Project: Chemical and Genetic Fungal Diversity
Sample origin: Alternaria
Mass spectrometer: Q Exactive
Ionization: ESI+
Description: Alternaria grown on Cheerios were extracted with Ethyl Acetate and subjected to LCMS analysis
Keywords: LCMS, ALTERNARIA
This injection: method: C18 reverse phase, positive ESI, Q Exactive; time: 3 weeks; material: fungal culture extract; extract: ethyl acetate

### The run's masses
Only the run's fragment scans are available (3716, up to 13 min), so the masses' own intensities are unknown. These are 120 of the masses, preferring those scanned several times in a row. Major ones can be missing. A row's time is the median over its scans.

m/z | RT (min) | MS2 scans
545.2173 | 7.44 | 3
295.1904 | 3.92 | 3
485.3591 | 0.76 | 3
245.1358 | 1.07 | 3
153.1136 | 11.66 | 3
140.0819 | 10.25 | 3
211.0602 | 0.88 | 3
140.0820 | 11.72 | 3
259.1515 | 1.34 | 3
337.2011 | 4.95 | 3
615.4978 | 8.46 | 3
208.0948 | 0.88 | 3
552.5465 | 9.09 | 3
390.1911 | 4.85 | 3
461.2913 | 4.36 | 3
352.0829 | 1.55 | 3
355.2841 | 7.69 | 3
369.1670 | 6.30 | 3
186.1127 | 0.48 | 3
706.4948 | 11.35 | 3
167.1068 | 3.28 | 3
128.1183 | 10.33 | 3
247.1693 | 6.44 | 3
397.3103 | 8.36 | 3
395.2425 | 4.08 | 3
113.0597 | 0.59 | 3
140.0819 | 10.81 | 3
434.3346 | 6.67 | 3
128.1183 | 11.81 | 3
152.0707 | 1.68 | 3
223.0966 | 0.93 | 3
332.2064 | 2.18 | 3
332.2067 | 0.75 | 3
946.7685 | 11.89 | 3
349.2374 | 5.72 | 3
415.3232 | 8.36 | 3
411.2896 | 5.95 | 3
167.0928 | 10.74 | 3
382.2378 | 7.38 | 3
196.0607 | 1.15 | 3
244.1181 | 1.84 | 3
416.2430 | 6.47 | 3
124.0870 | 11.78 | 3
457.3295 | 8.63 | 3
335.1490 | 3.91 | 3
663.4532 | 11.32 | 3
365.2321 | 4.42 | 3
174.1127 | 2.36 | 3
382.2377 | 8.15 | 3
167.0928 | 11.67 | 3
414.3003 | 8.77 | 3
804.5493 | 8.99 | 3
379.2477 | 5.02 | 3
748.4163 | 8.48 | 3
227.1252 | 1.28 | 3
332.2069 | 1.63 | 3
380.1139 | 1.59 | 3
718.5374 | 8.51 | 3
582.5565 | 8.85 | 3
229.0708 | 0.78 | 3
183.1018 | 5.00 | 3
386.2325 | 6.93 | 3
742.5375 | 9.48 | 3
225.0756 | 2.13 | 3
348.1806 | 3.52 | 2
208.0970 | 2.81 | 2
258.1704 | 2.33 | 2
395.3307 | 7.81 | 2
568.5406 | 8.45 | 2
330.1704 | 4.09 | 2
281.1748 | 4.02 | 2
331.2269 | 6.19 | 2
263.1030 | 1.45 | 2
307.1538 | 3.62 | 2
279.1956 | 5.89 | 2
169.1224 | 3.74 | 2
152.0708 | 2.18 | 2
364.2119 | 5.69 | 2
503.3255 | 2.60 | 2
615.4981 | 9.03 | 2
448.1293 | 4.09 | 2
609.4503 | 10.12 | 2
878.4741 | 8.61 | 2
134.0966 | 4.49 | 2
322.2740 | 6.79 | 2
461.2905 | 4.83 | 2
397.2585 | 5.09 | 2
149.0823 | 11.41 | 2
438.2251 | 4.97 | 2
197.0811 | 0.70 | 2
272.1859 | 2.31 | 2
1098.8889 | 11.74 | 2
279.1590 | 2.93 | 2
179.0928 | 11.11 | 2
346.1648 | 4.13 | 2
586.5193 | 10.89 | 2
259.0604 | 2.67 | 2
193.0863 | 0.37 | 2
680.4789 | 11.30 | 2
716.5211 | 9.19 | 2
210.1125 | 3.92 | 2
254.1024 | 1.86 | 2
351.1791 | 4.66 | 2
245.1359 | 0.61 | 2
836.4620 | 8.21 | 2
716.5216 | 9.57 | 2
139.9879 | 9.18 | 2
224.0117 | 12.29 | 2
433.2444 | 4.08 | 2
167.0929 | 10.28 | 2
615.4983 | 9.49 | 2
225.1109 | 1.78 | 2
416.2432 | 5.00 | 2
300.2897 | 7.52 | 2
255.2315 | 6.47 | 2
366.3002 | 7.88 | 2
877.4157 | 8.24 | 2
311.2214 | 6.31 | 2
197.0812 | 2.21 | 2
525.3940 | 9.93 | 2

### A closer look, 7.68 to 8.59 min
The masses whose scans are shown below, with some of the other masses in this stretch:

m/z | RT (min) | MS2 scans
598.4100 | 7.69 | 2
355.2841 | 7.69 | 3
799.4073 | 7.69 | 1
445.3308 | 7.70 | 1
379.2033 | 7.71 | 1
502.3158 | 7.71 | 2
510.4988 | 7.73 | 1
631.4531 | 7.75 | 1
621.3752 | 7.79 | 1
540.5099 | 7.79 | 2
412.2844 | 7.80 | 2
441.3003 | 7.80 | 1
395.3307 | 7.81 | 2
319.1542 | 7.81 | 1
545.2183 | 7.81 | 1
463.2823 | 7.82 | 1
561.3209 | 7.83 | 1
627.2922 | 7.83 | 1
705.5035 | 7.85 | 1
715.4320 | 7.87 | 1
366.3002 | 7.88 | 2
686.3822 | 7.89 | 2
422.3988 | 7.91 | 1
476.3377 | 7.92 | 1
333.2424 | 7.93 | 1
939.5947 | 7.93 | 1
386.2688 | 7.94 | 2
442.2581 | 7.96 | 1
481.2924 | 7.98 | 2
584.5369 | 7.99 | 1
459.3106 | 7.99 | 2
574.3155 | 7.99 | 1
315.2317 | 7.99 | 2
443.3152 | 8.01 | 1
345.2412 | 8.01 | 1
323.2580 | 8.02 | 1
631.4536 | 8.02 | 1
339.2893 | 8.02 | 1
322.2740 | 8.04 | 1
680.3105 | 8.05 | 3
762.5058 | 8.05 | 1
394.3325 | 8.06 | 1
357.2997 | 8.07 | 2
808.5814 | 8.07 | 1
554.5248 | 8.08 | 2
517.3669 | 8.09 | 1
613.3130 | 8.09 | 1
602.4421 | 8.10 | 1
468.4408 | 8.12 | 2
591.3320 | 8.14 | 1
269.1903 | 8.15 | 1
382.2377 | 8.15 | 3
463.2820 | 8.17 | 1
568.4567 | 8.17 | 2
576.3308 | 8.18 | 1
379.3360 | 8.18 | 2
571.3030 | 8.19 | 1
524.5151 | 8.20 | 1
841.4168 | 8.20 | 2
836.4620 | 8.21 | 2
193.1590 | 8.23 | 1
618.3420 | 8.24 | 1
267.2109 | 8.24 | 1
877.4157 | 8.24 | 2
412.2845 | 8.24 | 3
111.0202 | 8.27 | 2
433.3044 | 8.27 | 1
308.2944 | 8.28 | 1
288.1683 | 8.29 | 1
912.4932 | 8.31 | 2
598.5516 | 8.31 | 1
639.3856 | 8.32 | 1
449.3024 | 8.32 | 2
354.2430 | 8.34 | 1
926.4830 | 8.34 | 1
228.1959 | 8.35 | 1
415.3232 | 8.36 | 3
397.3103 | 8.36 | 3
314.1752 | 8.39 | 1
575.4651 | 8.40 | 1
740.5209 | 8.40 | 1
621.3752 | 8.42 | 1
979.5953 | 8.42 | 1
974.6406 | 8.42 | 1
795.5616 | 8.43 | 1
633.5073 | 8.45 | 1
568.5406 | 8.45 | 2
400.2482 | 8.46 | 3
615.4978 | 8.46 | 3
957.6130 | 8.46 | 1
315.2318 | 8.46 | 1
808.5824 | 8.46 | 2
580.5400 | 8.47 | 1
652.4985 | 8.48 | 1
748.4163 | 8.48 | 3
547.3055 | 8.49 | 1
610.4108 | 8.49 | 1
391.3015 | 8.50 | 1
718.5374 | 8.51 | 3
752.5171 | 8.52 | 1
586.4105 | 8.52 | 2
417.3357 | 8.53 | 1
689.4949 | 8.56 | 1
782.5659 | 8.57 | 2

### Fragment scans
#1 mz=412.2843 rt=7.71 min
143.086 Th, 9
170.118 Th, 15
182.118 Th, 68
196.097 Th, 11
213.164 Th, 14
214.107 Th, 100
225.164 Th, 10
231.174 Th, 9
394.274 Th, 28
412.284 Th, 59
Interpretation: Ion formula C26H38NO3+; adduct and structure open. (p = 0.99). Class: Prenol lipids.
Assigned peaks: 412.284: C26H38NO3+ precursor; 394.274: C26H36NO2+ (loss of H2O); 231.174: C16H23O+; 225.164: C17H21+; 213.164: C16H21+; 196.097: C10H14NO3+; 182.118: C10H16NO2+; 170.118: C9H16NO2+; 143.086: C11H11+

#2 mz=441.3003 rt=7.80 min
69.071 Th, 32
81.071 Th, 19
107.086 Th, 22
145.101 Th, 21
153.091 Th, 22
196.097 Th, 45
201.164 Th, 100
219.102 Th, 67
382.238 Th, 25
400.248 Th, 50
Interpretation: Ion formula C28H41O4+; adduct and structure open. A better scan would help confirm this. (p = 0.98).
Assigned peaks: 219.102: C13H15O3+; 201.164: C15H21+; 153.091: C9H13O2+; 145.101: C11H13+; 107.086: C8H11+; 81.071: C6H9+; 69.071: C5H9+

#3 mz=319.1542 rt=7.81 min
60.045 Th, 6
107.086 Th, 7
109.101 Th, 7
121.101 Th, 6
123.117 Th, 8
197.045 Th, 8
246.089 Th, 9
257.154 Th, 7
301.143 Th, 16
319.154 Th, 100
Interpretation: Likely formula C18H22O5 ([M+H]+, ion C18H23O5+). (p = 0.78).
Assigned peaks: 319.154: C18H23O5+ precursor; 301.143: C18H21O4+ (loss of H2O); 257.154: C17H21O2+ (loss of CH2O3); 246.089: C14H14O4+•; 197.045: C9H9O5+; 123.117: C9H15+; 109.101: C8H13+; 107.086: C8H11+

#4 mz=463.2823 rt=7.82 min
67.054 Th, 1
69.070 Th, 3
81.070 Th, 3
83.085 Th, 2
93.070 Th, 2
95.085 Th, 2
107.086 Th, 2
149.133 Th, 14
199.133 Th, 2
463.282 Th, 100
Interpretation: Tentative composition C28H40NaO4+. Another ion of the same compound would help confirm this. (p = 0.69).
Assigned peaks: 463.282: C28H40NaO4+ precursor; 199.133: C11H19O3+; 149.133: C11H17+; 107.086: C8H11+; 95.085: C7H11+; 93.070: C7H9+; 83.085: C6H11+; 81.070: C6H9+; 69.070: C5H9+; 67.054: C5H7+

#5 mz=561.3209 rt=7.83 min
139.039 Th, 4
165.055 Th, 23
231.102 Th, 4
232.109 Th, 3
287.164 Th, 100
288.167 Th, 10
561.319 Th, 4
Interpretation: Tentative formulas, best first: C35H45O6+, score 0.75. Assuming C35H45O6+: assigned ions: 287.164 C18H23O3+, 165.055 C9H9O3+.

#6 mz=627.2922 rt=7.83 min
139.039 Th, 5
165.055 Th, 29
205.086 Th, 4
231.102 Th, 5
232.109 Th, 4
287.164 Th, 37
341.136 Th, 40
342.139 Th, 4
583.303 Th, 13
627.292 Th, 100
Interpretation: Tentative formulas, best first: C36H44NaO8+, score 0.12. Precursor loses CO2 to 583.303. By mass alone: 139.039 C7H7O3+.

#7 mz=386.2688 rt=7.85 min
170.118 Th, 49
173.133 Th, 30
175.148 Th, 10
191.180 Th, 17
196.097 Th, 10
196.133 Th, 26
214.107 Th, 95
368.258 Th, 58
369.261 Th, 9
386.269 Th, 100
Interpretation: Likely formula C24H35NO3 ([M+H]+, ion C24H36NO3+). (p = 0.92).
Assigned peaks: 386.269: C24H36NO3+ precursor; 368.258: C24H34NO2+ (loss of H2O); 196.133: C11H18NO2+; 196.097: C10H14NO3+; 191.180: C14H23+; 175.148: C13H19+; 173.133: C13H17+; 170.118: C9H16NO2+

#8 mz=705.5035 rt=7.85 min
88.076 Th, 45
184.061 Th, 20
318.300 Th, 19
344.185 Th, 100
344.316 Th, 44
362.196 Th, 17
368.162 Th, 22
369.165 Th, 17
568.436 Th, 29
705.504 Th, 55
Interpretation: Tentative formulas, best first: C40H69N2O8+, score 0.19. By mass alone: 88.076 C4H10NO+.

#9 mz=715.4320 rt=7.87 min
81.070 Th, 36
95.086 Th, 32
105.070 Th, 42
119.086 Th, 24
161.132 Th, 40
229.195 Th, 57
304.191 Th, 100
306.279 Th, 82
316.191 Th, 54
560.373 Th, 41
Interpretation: Tentative formulas, best first: C43H59N2O7+, score 0.20. By mass alone: 161.132 C12H17+, 119.086 C9H11+, 105.070 C8H9+, 95.086 C7H11+, 81.070 C6H9+.

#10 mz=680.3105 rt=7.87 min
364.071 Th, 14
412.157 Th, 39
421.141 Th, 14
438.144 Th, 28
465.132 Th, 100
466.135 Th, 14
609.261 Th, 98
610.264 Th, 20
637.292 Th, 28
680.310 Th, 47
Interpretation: No confident match or formula.

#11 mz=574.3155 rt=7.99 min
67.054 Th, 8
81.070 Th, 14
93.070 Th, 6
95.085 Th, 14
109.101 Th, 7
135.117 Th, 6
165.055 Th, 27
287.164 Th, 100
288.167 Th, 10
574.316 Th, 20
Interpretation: Tentative formulas, best first: C27H48N3O8S+, score 0.63; C35H44NO6+, score 0.35. Top candidate: [M+H]+ of C27H47N3O8S. Assuming C27H48N3O8S+: fragment formulas: 287.164 C18H23O3+, 165.055 C9H9O3+, 135.117 C10H15+, 109.101 C8H13+, 95.085 C7H11+, 93.070 C7H9+, 81.070 C6H9+, 67.054 C5H7+.

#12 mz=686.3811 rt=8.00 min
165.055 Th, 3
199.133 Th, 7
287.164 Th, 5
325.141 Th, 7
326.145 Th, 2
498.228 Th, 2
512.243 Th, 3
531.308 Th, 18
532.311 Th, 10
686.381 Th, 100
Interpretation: No confident match or formula.

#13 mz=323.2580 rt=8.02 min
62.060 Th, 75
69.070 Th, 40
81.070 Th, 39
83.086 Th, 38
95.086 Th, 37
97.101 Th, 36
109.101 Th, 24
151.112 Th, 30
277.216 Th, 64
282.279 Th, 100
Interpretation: Likely formula C20H34O3 ([M+H]+, ion C20H35O3+). (p = 0.81).
Assigned peaks: 277.216: C18H29O2+ (loss of C2H6O); 151.112: C10H15O+; 109.101: C8H13+; 97.101: C7H13+; 95.086: C7H11+; 83.086: C6H11+; 81.070: C6H9+; 69.070: C5H9+

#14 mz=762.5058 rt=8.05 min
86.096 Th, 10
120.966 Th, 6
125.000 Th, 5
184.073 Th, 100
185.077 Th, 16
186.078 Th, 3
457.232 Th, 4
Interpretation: Tentative composition C41H74NNaO8P+. (p = 0.78). Class: Glycerophospholipids.
Assigned peaks: 457.232: C21H39NaO7P+; 86.096: C5H12N+

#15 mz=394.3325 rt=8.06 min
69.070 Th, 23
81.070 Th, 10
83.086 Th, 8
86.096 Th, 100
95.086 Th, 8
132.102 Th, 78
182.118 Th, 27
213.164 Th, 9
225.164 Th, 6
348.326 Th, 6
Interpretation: Likely formula C24H43NO3 ([M+H]+, ion C24H44NO3+). (p = 0.95). Class: Carboxylic acids and derivatives.
Assigned peaks: 348.326: C23H42NO+ (loss of CH2O2); 213.164: C16H21+; 182.118: C10H16NO2+; 132.102: C6H14NO2+; 95.086: C7H11+; 86.096: C5H12N+; 83.086: C6H11+; 81.070: C6H9+; 69.070: C5H9+

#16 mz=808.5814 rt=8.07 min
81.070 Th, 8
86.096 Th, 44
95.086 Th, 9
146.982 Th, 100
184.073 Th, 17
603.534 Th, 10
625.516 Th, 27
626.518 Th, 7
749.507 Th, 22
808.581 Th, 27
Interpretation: Tentative composition C44H84NNaO8P+. (p = 0.77). Class: Glycerophospholipids.
Assigned peaks: 808.581: C44H84NNaO8P+ precursor; 749.507: C41H75NaO8P+ (loss of C3H9N); 146.982: C2H5NaO4P+; 95.086: C7H11+; 86.096: C5H12N+; 81.070: C6H9+

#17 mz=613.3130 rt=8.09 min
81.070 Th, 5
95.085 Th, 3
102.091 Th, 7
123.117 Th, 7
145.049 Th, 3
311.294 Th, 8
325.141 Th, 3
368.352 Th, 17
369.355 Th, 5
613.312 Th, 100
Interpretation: Tentative formulas, best first: C34H49N2O4S2+, score 0.12. By mass alone: 145.049 C6H9O4+, 123.117 C9H15+, 102.091 C5H12NO+, 95.085 C7H11+, 81.070 C6H9+.

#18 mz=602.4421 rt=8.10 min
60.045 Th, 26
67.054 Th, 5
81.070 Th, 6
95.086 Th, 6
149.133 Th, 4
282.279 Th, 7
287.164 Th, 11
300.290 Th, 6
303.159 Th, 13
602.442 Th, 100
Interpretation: Tentative composition C36H60NO6+. Another ion of the same compound would help confirm this. (p = 0.55).
Assigned peaks: 602.442: C36H60NO6+ precursor; 303.159: C18H23O4+; 300.290: C18H38NO2+; 287.164: C18H23O3+; 282.279: C18H36NO+; 149.133: C11H17+; 95.086: C7H11+; 81.070: C6H9+; 67.054: C5H7+; 60.045: C2H6NO+

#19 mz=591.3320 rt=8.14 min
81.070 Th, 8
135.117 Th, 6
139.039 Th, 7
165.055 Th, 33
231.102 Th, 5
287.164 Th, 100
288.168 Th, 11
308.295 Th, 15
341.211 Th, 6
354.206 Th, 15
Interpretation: By mass alone: 139.039 C7H7O3+, 135.117 C10H15+, 81.070 C6H9+.

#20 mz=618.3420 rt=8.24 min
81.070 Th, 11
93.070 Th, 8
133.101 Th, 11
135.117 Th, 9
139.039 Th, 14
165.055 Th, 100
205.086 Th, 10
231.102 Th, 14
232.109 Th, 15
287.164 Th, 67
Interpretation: Tentative formulas, best first: C30H53NO10P+, score 0.10. By mass alone: 139.039 C7H7O3+, 135.117 C10H15+, 93.070 C7H9+, 81.070 C6H9+.

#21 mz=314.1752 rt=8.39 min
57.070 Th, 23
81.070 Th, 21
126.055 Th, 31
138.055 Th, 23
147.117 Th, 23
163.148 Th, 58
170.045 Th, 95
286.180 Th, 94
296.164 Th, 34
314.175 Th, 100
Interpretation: Ion formula C19H24NO3+; adduct and structure open. (p = 0.95).
Assigned peaks: 314.175: C19H24NO3+ precursor; 296.164: C19H22NO2+ (loss of H2O); 286.180: C18H24NO2+ (loss of CO); 163.148: C12H19+; 138.055: C7H8NO2+; 126.055: C6H8NO2+; 81.070: C6H9+; 57.070: C4H9+

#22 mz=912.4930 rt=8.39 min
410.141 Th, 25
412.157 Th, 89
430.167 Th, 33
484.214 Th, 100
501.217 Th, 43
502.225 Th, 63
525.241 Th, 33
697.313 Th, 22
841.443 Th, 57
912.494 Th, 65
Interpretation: No confident match or formula.

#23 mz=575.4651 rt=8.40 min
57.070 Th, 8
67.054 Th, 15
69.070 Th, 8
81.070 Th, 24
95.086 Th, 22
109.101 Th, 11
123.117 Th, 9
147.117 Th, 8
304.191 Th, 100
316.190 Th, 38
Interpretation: Tentative composition C36H63O5+. Much of the strong signal is not assigned to this ion.

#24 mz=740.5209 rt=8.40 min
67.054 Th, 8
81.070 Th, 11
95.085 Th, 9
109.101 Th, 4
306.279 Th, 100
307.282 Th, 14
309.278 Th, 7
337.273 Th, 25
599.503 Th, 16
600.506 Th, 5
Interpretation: Likely formula C41H74NO8P ([M+H]+, ion C41H75NO8P+). (p = 0.99). Class: Glycerophospholipids.
Assigned peaks: 599.503: C39H67O4+; 337.273: C21H37O3+; 309.278: C20H37O2+; 306.279: C20H36NO+; 109.101: C8H13+; 95.085: C7H11+; 81.070: C6H9+; 67.054: C5H7+

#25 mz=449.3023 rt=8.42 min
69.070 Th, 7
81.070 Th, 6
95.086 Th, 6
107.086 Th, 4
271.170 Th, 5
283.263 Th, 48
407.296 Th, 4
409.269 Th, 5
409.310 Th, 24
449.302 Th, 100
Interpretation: Likely formula C28H42O3 ([M+Na]+, ion C28H42NaO3+). (p = 0.75). Class: Steroids and steroid derivatives. Another ion of the same compound would help confirm this.
Assigned peaks: 449.302: C28H42NaO3+ precursor; 409.310: C28H41O2+ (loss of HNaO); 407.296: C28H39O2+; 283.263: C18H35O2+; 271.170: C18H23O2+; 107.086: C8H11+; 95.086: C7H11+; 81.070: C6H9+; 69.070: C5H9+

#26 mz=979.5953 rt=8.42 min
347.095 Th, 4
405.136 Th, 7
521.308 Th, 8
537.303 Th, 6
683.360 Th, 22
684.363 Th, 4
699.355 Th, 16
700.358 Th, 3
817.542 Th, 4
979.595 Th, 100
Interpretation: Precursor loses C6H10O5 to 817.542.

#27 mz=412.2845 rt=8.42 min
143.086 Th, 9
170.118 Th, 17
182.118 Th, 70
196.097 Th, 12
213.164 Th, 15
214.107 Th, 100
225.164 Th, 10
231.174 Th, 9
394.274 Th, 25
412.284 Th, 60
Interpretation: Ion formula C26H38NO3+; adduct and structure open. (p = 0.99). Class: Prenol lipids.
Assigned peaks: 412.284: C26H38NO3+ precursor; 394.274: C26H36NO2+ (loss of H2O); 231.174: C16H23O+; 225.164: C17H21+; 213.164: C16H21+; 196.097: C10H14NO3+; 182.118: C10H16NO2+; 170.118: C9H16NO2+; 143.086: C11H11+

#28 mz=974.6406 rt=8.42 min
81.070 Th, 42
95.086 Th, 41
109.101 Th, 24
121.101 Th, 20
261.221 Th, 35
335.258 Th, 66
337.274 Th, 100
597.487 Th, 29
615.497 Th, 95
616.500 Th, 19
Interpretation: By mass alone: 109.101 C8H13+, 95.086 C7H11+, 81.070 C6H9+.

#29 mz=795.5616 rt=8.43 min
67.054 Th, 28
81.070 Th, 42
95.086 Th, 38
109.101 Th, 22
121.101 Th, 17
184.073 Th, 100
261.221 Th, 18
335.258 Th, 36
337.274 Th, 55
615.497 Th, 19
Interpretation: Precursor loses C6H12O6 to 615.497. By mass alone: 109.101 C8H13+, 95.086 C7H11+, 81.070 C6H9+, 67.054 C5H7+.

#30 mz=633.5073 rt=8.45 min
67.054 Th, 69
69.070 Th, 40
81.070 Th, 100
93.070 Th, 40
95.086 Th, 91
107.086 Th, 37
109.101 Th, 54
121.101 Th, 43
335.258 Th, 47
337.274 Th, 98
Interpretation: Tentative composition C39H69O6+.
Assigned peaks: 337.274: C21H37O3+; 335.258: C21H35O3+; 109.101: C8H13+; 107.086: C8H11+; 95.086: C7H11+; 93.070: C7H9+; 81.070: C6H9+; 69.070: C5H9+; 67.054: C5H7+

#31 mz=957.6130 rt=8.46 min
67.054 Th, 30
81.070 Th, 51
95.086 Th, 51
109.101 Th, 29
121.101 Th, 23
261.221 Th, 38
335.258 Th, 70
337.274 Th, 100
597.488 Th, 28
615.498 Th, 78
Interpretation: By mass alone: 109.101 C8H13+, 95.086 C7H11+, 81.070 C6H9+, 67.054 C5H7+.

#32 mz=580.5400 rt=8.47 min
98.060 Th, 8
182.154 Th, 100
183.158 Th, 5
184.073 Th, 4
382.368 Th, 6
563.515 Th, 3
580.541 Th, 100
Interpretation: Tentative formulas, best first: C35H70N3O3+, score 0.76. Top candidate: [M+H]+ of C35H69N3O3. Assuming C35H70N3O3+: fragments: 382.368 C24H48NO2+, 182.154 C11H20NO+, 98.060 C5H8NO+.

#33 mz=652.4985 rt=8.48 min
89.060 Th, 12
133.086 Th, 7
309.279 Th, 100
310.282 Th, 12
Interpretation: Tentatively CCCCCCCCC=CCCCCCCCC(=O)OCCOCCOCCOCCOCCOCCOCCOCCO or a related isomer (C34H66O10, [M+NH4]+). (p = 0.59). Class: Fatty Acyls.
Assigned peaks: 309.279: C20H37O2+

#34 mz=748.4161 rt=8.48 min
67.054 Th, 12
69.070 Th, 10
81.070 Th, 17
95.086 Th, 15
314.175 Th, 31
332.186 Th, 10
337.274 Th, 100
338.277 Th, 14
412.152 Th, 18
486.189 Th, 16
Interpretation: Tentative formulas, best first: C40H59N3NaO9+, score 0.24. By mass alone: 95.086 C7H11+, 81.070 C6H9+, 69.070 C5H9+, 67.054 C5H7+.

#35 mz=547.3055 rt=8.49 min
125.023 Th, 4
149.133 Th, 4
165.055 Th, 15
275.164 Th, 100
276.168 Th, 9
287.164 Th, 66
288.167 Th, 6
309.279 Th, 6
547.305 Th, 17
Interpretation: Tentative composition C34H43O6+. Another ion of the same compound would help confirm this. (p = 0.62).
Assigned peaks: 547.305: C34H43O6+ precursor; 287.164: C18H23O3+; 275.164: C17H23O3+; 165.055: C9H9O3+; 149.133: C11H17+; 125.023: C6H5O3+

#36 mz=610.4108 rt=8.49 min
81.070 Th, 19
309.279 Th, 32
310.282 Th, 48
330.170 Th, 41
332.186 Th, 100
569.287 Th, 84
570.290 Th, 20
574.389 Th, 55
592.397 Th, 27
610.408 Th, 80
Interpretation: Tentative composition C37H56NO6+. (p = 0.79).
Assigned peaks: 610.408: C37H56NO6+ precursor; 574.389: C37H52NO4+ (loss of 2 H2O); 332.186: C19H26NO4+; 330.170: C19H24NO4+; 309.279: C20H37O2+; 81.070: C6H9+

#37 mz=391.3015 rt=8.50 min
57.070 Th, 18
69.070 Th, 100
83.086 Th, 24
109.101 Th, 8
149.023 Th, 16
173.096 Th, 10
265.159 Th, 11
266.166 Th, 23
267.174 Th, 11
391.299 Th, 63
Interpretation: By mass alone: 109.101 C8H13+, 83.086 C6H11+, 69.070 C5H9+, 57.070 C4H9+.

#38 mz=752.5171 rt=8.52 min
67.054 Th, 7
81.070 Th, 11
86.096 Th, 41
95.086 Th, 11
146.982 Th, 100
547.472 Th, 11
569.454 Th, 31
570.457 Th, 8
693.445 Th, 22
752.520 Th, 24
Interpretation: Likely formula C40H76NO8P ([M+Na]+, ion C40H76NNaO8P+). (p = 0.85). Class: Glycerophospholipids.
Assigned peaks: 752.520: C40H76NNaO8P+ precursor; 693.445: C37H67NaO8P+ (loss of C3H9N); 547.472: C35H63O4+; 146.982: C2H5NaO4P+; 95.086: C7H11+; 86.096: C5H12N+; 81.070: C6H9+; 67.054: C5H7+

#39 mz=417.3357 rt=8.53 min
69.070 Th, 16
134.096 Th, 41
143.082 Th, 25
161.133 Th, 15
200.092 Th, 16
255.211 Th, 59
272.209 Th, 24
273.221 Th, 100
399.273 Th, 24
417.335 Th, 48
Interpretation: [M+H]+ of C27H44O3; probably Tigogenin, CC1CCC2(OC1)OC1CC3C4CCC5CC(O)CCC5(C)C4CCC3(C)C1C2C or a near isomer. (p = 0.89).
Chance of each structure for C27H44O3 [M+H]+: Tigogenin, CC1CCC2(OC1)OC1CC3C4CCC5CC(O)CCC5(C)C4CCC3(C)C1C2C, p=0.25; CC1CCC2(OC1)OC1CC3C4CCC5CCC(O)CC5(C)C4CCC3(C)C1C2C, p=0.14; CC1CCC2(OC1)OC1CC3C4CCC5CCCCC5(C)C4CC(O)C3(C)C1C2C, p=0.07; CC1CCC2(OC1)OC1CC3C4CCC5C(O)CCCC5(C)C4CCC3(C)C1C2C, p=0.06; CC1COC2(CC3C(CC4C5CCC6CC(O)CCC6(C)C5CCC34C)O2)C(C)C1, p=0.04; something else, p=0.44
Assigned peaks: 417.335: C27H45O3+ precursor; 273.221: C19H29O+; 255.211: C19H27+; 161.133: C12H17+; 69.070: C5H9+

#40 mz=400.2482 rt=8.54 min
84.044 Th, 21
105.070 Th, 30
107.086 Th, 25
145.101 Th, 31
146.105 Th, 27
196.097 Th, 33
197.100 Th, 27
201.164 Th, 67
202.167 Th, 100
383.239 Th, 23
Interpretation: Tentative composition C24H34NO4+. (p = 0.87).
Assigned peaks: 201.164: C15H21+; 196.097: C10H14NO3+; 145.101: C11H13+; 107.086: C8H11+; 105.070: C8H9+; 84.044: C4H6NO+

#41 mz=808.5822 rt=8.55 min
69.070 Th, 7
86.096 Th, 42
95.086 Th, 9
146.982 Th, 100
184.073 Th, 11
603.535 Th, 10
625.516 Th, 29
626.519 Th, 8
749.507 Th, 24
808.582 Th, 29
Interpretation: Likely formula C44H84NO8P ([M+Na]+, ion C44H84NNaO8P+). (p = 0.70). Class: Glycerophospholipids.
Assigned peaks: 808.582: C44H84NNaO8P+ precursor; 749.507: C41H75NaO8P+ (loss of C3H9N); 603.535: C39H71O4+; 146.982: C2H5NaO4P+; 95.086: C7H11+; 86.096: C5H12N+; 69.070: C5H9+

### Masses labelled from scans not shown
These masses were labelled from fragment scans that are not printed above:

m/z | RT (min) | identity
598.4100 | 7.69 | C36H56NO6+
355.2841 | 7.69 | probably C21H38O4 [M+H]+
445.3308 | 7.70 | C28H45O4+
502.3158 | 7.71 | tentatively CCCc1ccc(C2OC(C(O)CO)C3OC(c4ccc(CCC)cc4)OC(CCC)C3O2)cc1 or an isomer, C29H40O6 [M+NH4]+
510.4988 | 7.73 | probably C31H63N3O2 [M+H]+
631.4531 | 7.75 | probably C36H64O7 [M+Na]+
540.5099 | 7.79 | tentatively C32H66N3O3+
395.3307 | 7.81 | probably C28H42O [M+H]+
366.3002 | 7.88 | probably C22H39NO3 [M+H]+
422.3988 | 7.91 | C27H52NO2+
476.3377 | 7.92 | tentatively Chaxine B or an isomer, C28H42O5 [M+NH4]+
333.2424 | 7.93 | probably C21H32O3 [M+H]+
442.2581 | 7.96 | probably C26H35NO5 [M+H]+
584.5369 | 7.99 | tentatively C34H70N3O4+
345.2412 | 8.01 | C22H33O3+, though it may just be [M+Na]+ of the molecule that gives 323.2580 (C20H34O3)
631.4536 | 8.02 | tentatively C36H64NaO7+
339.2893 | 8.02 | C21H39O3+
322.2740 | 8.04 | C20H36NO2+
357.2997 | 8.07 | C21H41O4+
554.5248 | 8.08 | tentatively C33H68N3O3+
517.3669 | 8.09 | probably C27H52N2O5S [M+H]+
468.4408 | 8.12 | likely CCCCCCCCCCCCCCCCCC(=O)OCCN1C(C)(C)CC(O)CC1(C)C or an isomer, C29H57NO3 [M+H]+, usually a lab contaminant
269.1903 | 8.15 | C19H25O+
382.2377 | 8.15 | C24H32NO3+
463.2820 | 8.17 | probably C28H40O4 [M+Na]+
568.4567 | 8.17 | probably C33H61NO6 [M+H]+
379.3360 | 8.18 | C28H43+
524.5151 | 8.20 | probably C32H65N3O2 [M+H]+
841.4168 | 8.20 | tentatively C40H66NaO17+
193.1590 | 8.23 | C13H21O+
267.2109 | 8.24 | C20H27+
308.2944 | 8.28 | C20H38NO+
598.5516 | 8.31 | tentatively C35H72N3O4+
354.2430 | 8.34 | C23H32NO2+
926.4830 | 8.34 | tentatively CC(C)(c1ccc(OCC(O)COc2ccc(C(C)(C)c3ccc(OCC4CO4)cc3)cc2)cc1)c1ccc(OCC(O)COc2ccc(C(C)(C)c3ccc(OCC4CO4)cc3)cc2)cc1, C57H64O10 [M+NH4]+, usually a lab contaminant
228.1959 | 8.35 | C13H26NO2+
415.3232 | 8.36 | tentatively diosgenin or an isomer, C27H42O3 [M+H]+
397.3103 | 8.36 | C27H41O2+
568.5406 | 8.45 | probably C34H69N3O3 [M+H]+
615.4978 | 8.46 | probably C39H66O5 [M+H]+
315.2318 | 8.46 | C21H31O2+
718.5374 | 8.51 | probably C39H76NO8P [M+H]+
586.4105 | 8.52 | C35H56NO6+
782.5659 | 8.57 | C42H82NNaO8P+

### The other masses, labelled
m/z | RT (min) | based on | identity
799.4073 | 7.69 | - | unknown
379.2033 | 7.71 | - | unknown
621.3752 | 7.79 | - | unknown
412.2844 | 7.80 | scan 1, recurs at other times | C26H38NO3+ (perhaps background, or a peak's tail)
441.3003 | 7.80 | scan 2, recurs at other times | probably C28H41O4+ (perhaps background, or a peak's tail)
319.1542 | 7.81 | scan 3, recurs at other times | probably C18H22O5 [M+H]+ (perhaps background, or a peak's tail)
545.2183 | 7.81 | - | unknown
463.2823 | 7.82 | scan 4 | tentatively C28H40NaO4+
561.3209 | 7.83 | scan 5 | unknown
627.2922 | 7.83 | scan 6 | unknown
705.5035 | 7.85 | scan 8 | unknown
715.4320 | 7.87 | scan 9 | unknown
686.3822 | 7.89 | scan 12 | unknown
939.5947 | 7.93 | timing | probably [2M+Na]+ of the molecule that gives 476.3377 (tentatively Chaxine B or an isomer)
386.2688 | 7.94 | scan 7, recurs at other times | probably C24H35NO3 [M+H]+ (perhaps background, or a peak's tail)
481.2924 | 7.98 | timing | probably [M+Na]+ of the molecule that gives 476.3377 (tentatively Chaxine B or an isomer)
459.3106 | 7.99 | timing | probably [M+H]+ of the molecule that gives 476.3377 (tentatively Chaxine B or an isomer)
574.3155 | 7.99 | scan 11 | unknown
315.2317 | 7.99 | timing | probably [M+H-H2O]+ of the molecule that gives 333.2424 (C21H32O3)
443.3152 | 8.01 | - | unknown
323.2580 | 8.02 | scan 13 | probably C20H34O3 [M+H]+
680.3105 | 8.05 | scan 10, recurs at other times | unknown (perhaps background, or a peak's tail)
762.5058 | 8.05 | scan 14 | tentatively C41H74NNaO8P+
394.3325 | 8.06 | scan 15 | probably C24H43NO3 [M+H]+
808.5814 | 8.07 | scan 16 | tentatively C44H84NNaO8P+
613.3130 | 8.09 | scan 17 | unknown
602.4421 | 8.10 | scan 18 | tentatively C36H60NO6+
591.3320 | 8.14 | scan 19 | unknown
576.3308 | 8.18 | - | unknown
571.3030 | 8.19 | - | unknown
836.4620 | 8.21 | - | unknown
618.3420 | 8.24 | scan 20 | unknown
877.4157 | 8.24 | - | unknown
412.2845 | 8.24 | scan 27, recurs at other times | C26H38NO3+ (perhaps background, or a peak's tail)
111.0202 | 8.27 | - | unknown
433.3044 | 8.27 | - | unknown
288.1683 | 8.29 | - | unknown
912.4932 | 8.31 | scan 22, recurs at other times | unknown (perhaps background, or a peak's tail)
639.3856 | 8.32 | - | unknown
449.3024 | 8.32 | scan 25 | probably C28H42O3 [M+Na]+
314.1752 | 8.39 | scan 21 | C19H24NO3+
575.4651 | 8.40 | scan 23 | tentatively C36H63O5+ (the spectrum may be mixed)
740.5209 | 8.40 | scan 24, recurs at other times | probably C41H74NO8P [M+H]+ (perhaps background, or a peak's tail)
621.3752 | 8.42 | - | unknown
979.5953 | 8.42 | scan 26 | unknown
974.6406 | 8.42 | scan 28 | unknown
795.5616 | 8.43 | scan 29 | unknown
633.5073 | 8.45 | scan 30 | tentatively C39H69O6+
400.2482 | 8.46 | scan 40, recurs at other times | tentatively C24H34NO4+ (perhaps background, or a peak's tail)
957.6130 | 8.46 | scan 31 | unknown
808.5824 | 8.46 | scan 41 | probably C44H84NO8P [M+Na]+
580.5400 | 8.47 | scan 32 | unknown
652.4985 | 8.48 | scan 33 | tentatively CCCCCCCCC=CCCCCCCCC(=O)OCCOCCOCCOCCOCCOCCOCCOCCO or an isomer, C34H66O10 [M+NH4]+, usually a lab contaminant
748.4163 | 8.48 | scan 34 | unknown
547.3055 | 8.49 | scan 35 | tentatively C34H43O6+
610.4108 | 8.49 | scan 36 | tentatively C37H56NO6+
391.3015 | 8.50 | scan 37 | unknown
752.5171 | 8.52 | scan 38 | probably C40H76NO8P [M+Na]+
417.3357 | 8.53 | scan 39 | likely Tigogenin or an isomer, C27H44O3 [M+H]+
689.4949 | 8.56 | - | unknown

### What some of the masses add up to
- At 7.92 min, 4 masses probably come from one molecule, tentatively Chaxine B or an isomer (C28H42O5): 476.3377 [M+NH4]+, 459.3106 [M+H]+, 481.2924 [M+Na]+ and 939.5947 [2M+Na]+.
- At 7.93 min, 2 masses probably come from one molecule, C21H32O3: 333.2424 [M+H]+ and 315.2317 [M+H-H2O]+.